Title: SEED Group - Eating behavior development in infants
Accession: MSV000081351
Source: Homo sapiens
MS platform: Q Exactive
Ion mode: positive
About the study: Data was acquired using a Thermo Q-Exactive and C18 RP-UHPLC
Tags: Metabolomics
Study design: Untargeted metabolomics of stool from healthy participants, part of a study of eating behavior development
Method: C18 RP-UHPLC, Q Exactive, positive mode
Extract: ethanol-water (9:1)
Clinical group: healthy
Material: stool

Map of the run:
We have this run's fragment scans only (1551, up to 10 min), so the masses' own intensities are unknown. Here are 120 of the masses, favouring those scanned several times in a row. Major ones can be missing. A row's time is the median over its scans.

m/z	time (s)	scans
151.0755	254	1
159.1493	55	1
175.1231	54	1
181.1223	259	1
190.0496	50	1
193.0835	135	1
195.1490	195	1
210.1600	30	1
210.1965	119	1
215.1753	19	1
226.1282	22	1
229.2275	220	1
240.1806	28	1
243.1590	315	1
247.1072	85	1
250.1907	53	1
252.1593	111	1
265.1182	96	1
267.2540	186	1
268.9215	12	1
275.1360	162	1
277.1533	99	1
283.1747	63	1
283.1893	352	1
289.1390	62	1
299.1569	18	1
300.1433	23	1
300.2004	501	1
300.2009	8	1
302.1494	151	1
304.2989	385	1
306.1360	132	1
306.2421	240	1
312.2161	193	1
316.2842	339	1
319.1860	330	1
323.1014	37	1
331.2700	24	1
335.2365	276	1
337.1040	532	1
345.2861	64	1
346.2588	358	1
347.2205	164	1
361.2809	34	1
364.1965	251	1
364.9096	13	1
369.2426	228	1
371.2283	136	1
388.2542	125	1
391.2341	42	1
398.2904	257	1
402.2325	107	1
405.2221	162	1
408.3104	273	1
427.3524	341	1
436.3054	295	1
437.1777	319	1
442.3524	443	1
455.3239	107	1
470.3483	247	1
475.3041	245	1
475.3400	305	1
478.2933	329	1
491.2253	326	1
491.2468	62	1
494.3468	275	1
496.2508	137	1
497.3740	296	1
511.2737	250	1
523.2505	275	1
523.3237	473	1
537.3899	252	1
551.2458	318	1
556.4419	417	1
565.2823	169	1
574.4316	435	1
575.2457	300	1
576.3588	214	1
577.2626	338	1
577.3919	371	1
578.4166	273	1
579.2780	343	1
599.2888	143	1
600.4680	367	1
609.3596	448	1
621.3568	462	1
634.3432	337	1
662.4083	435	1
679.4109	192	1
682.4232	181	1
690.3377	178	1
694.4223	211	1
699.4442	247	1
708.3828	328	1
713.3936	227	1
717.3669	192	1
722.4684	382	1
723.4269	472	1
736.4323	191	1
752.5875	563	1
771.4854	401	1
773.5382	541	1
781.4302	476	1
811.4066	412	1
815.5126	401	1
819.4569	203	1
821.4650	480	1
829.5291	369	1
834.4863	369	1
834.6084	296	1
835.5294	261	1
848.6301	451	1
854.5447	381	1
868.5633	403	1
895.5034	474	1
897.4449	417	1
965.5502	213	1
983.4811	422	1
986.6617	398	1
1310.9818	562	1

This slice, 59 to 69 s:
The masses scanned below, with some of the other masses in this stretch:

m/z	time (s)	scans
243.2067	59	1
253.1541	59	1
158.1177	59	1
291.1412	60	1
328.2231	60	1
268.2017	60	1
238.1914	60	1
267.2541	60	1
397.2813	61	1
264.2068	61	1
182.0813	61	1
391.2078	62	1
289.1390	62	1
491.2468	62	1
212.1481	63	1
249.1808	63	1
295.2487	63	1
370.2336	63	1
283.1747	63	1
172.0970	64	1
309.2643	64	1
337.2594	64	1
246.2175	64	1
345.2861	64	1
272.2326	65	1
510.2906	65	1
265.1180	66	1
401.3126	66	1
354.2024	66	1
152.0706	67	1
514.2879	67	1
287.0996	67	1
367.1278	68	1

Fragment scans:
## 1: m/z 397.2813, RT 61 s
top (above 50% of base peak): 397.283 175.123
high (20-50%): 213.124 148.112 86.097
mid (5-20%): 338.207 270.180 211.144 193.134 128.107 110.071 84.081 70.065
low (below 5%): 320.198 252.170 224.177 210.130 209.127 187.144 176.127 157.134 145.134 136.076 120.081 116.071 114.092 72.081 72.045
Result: Tentative formulas, best first: C20H37N4O4+ 0.23. Neutral losses: C3H9N to 338.207. By mass alone: 157.134 C8H17N2O+, 148.112 C10H14N+, 145.134 C7H17N2O+, 136.076 C8H10NO+, 128.107 C7H14NO+, 120.081 C8H10N+, 116.071 C5H10NO2+, 114.092 C6H12NO+, 110.071 C5H8N3+, 86.097 C5H12N+, 84.081 C5H10N+, 70.065 C4H8N+.

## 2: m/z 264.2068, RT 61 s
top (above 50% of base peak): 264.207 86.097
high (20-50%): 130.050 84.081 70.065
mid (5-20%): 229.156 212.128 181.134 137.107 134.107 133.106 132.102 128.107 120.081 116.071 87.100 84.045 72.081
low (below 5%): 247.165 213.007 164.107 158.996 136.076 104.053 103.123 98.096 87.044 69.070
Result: By mass alone: 137.107 C8H13N2+, 136.076 C8H10NO+, 128.107 C7H14NO+, 120.081 C8H10N+, 103.123 C5H15N2+, 98.096 C6H12N+, 86.097 C5H12N+, 84.081 C5H10N+, 84.045 C4H6NO+, 72.081 C4H10N+, 70.065 C4H8N+, 69.070 C5H9+.

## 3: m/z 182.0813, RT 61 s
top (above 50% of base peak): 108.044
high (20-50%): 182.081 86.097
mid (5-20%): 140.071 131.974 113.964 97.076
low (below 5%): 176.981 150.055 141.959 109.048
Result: C9H12NO3+; most likely C9H11NO3 as [M+H]+. No structure assigned. Estimated probability 0.74.
Candidates for C9H11NO3 [M+H]+, with the chance of each: N-(4-hydroxy-3-methoxyphenyl)acetamide, COc1cc(NC(C)=O)ccc1O: 49%; other: 51%
Peaks: 182.081 precursor; 140.071 C7H10NO2+ (C2H2O lost); 108.044 C6H6NO+ (C3H6O2 lost)

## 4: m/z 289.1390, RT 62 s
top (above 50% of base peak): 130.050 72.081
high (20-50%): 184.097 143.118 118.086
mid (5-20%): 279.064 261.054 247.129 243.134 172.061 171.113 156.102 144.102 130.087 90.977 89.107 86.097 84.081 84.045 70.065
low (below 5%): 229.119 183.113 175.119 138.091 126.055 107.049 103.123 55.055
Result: C12H21N2O6+; most likely C12H20N2O6 as [M+H]+. No structure assigned. Estimated probability 0.95. Class: Carboxylic acids and derivatives.
Candidates for C12H20N2O6 [M+H]+, with the chance of each: CC(=O)NC(CCC(=O)NC(C(=O)O)C(C)C)C(=O)O (in silico): 22%; other: 78%
Peaks: 247.129 C10H19N2O5+ (C2H2O lost); 243.134 C11H19N2O4+ (CH2O2 lost); 229.119 C10H17N2O4+ (C2H4O2 lost); 184.097 C9H14NO3+; 172.061 C7H10NO4+; 171.113 C8H15N2O2+; 156.102 C8H14NO2+; 144.102 C7H14NO2+; 143.118 C7H15N2O+; 138.091 C8H12NO+; 130.087 C6H12NO2+; 130.050 C5H8NO3+; 126.055 C6H8NO2+; 118.086 C5H12NO2+; 107.049 C7H7O+; 103.123 C5H15N2+; 89.107 C4H13N2+; 86.097 C5H12N+; 84.081 C5H10N+; 84.045 C4H6NO+; 72.081 C4H10N+; 70.065 C4H8N+; 55.055 C4H7+

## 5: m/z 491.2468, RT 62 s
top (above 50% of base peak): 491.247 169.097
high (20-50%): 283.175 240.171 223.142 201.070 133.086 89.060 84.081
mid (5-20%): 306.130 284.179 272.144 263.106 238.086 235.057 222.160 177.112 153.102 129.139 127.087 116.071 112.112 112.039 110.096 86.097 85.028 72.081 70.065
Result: By mass alone: 169.097 C8H13N2O2+, 153.102 C8H13N2O+, 129.139 C7H17N2+, 127.087 C6H11N2O+, 116.071 C5H10NO2+, 112.112 C7H14N+, 112.039 C5H6NO2+, 110.096 C7H12N+, 89.060 C4H9O2+, 86.097 C5H12N+, 85.028 C4H5O2+, 84.081 C5H10N+, 72.081 C4H10N+, 70.065 C4H8N+.

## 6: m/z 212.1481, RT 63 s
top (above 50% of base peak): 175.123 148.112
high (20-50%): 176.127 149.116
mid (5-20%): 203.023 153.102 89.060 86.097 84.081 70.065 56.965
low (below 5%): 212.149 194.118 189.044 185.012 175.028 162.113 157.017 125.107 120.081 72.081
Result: Ion formula C11H19N2O2+; adduct and structure open. The selected precursor is its M+1 isotope peak. Estimated probability 0.92.

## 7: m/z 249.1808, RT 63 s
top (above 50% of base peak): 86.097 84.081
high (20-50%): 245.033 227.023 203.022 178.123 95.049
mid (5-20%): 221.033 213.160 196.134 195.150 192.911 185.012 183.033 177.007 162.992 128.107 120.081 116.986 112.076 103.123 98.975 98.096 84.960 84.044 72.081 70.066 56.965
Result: Neutral losses: 2 H2O to 213.160, 3 H2O to 195.150. By mass alone: 128.107 C7H14NO+, 103.123 C5H15N2+, 98.096 C6H12N+, 86.097 C5H12N+, 84.081 C5H10N+, 72.081 C4H10N+, 70.066 C4H8N+.

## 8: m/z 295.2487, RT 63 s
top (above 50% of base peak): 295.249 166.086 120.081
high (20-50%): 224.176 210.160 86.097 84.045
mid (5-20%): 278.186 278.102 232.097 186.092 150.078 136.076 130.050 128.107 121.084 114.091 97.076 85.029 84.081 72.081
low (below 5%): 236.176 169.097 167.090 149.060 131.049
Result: By mass alone: 136.076 C8H10NO+, 128.107 C7H14NO+, 120.081 C8H10N+, 114.091 C6H12NO+, 97.076 C5H9N2+, 86.097 C5H12N+, 85.029 C4H5O2+, 84.081 C5H10N+, 84.045 C4H6NO+, 72.081 C4H10N+.

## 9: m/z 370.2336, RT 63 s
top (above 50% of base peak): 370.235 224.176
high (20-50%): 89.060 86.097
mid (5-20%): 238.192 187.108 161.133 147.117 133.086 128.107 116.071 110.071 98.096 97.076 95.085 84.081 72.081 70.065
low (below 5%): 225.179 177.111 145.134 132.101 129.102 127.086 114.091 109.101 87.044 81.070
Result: Tentative formulas, best first: C18H32N3O5+ 0.60. If right, neutral C18H31N3O5, [M+H]+. If C18H32N3O5+: peaks explained: 238.192 C13H24N3O+, 224.176 C12H22N3O+, 187.108 C8H15N2O3+, 161.133 C12H17+, 147.117 C11H15+, 129.102 C6H13N2O+, 128.107 C7H14NO+, 127.086 C6H11N2O+, 116.071 C5H10NO2+, 114.091 C6H12NO+, 110.071 C5H8N3+, 109.101 C8H13+, 98.096 C6H12N+, 97.076 C5H9N2+, 95.085 C7H11+, 86.097 C5H12N+, 84.081 C5H10N+, 81.070 C6H9+, 72.081 C4H10N+, 70.065 C4H8N+. Neutral losses: C6H10O4 to 224.176.

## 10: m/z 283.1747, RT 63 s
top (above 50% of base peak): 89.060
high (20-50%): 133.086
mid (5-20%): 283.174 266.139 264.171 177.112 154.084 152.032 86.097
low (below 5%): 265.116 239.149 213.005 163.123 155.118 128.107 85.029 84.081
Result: By mass alone: 89.060 C4H9O2+, 86.097 C5H12N+.

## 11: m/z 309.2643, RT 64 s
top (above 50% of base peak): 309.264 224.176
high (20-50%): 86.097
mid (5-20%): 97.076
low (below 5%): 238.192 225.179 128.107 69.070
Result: Tentative formulas, best first: C17H33N4O+ 0.72. If right, neutral C17H32N4O, [M+H]+. If C17H33N4O+: assigned product ions: 238.192 C13H24N3O+, 224.176 C12H22N3O+, 128.107 C7H14NO+, 97.076 C5H9N2+, 86.097 C5H12N+.

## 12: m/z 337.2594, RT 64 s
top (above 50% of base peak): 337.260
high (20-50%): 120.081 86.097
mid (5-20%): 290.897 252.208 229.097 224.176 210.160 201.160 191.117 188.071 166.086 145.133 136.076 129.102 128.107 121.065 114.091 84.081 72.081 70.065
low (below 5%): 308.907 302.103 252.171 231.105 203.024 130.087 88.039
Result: Tentative formulas, best first: C18H33N4O2+ 0.27. By mass alone: 136.076 C8H10NO+, 130.087 C6H12NO2+, 129.102 C6H13N2O+, 128.107 C7H14NO+, 121.065 C8H9O+, 120.081 C8H10N+, 114.091 C6H12NO+, 88.039 C3H6NO2+, 86.097 C5H12N+, 84.081 C5H10N+, 72.081 C4H10N+, 70.065 C4H8N+.

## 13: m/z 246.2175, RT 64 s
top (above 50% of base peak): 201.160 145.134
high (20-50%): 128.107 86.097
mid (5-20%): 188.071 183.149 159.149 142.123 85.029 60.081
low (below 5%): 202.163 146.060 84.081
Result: Ion formula C12H28N3O2+; adduct and structure open. Estimated probability 1.00. Class: Carboxylic acids and derivatives.
Peaks: 201.160 C10H21N2O2+ (C2H7N lost); 183.149 C10H19N2O+; 159.149 C8H19N2O+ (C4H9NO lost); 145.134 C7H17N2O+; 142.123 C8H16NO+; 128.107 C7H14NO+; 86.097 C5H12N+; 85.029 C4H5O2+; 60.081 C3H10N+

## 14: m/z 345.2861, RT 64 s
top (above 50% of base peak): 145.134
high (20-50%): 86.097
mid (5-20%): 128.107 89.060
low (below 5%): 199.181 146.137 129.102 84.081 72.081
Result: Tentative formulas, best first: C17H37N4O3+ 0.27. By mass alone: 145.134 C7H17N2O+, 128.107 C7H14NO+, 89.060 C4H9O2+, 86.097 C5H12N+.

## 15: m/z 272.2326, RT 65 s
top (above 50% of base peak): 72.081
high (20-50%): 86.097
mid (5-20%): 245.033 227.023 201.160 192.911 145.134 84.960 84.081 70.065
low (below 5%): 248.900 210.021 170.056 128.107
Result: Ion formula C14H30N3O2+; adduct and structure open. A better scan would help confirm this. Estimated probability 0.91.
Peaks: 201.160 C10H21N2O2+ (C4H9N lost); 145.134 C7H17N2O+; 128.107 C7H14NO+; 86.097 C5H12N+; 84.081 C5H10N+; 72.081 C4H10N+; 70.065 C4H8N+

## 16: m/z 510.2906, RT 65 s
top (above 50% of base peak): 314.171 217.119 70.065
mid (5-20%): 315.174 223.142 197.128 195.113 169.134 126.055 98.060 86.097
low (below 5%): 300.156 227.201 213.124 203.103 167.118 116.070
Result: C24H40N5O7+; most likely C24H39N5O7 as [M+H]+. No structure assigned. Estimated probability 0.82. Class: Polypeptides. A better scan would help confirm this.
Peaks: 314.171 C14H24N3O5+; 300.156 C13H22N3O5+; 227.201 C14H27O2+; 217.119 C9H17N2O4+; 213.124 C10H17N2O3+; 203.103 C8H15N2O4+; 197.128 C10H17N2O2+; 195.113 C10H15N2O2+; 169.134 C9H17N2O+; 167.118 C9H15N2O+; 126.055 C6H8NO2+; 116.070 C5H10NO2+; 98.060 C5H8NO+; 86.097 C5H12N+; 70.065 C4H8N+

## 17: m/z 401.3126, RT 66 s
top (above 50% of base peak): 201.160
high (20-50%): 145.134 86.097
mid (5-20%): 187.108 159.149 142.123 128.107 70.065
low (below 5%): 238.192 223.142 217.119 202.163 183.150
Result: Tentative composition C20H41N4O4+. Another ion of the same compound would help confirm this. Estimated probability 0.77.
Peaks: 201.160 C10H21N2O2+; 187.108 C8H15N2O3+; 159.149 C8H19N2O+; 145.134 C7H17N2O+; 142.123 C8H16NO+; 128.107 C7H14NO+; 86.097 C5H12N+; 70.065 C4H8N+

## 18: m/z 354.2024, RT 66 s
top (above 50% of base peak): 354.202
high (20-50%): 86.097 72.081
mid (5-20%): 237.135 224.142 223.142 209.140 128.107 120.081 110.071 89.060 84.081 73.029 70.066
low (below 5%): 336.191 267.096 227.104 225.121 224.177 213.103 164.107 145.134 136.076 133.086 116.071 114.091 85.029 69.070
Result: Tentative composition C17H28N3O5+. Estimated probability 0.52.
Peaks: 354.202 precursor; 336.191 C17H26N3O4+ (H2O lost); 237.135 C13H19NO3+•; 227.104 C10H15N2O4+; 224.177 C12H22N3O+; 164.107 C10H14NO+; 145.134 C7H17N2O+; 136.076 C8H10NO+; 128.107 C7H14NO+; 120.081 C8H10N+; 116.071 C5H10NO2+; 114.091 C6H12NO+; 110.071 C5H8N3+; 86.097 C5H12N+; 85.029 C4H5O2+; 84.081 C5H10N+; 73.029 C3H5O2+; 72.081 C4H10N+; 70.066 C4H8N+; 69.070 C5H9+

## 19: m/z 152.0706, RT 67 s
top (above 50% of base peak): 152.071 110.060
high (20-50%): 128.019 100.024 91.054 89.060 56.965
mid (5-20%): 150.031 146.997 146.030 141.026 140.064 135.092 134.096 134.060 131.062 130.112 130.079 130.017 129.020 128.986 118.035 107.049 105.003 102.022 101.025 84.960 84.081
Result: C8H10NO2+; most likely C8H9NO2 as [M+H]+. No structure assigned.

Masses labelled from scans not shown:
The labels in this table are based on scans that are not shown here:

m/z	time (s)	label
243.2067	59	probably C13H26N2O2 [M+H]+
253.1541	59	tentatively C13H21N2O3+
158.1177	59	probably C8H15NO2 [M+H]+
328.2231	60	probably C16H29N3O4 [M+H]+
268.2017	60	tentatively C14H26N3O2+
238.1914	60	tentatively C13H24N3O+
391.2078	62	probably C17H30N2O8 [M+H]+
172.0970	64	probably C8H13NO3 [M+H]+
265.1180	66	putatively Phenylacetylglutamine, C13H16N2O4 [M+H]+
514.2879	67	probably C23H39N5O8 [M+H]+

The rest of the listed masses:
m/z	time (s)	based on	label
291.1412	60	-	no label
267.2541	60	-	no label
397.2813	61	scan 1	no label
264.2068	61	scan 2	no label
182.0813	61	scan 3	probably C9H11NO3 [M+H]+
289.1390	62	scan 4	probably C12H20N2O6 [M+H]+
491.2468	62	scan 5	no label
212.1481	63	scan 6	perhaps an isotope peak of C11H19N2O2+
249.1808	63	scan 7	no label
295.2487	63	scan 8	no label
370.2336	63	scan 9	no label
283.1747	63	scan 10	no label
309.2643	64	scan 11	no label
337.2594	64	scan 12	no label
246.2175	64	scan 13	C12H28N3O2+
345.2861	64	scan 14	no label
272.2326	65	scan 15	probably C14H30N3O2+
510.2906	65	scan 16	probably C24H39N5O7 [M+H]+
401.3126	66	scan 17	tentatively C20H41N4O4+
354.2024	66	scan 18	tentatively C17H28N3O5+
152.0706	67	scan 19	probably C8H9NO2 [M+H]+
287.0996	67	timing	probably [M+Na]+ of the molecule that gives 265.1180 (putatively Phenylacetylglutamine)
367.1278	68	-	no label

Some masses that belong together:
- At 66 s, 2 masses probably come from one molecule, putatively Phenylacetylglutamine (C13H16N2O4): 265.1180 [M+H]+ and 287.0996 [M+Na]+.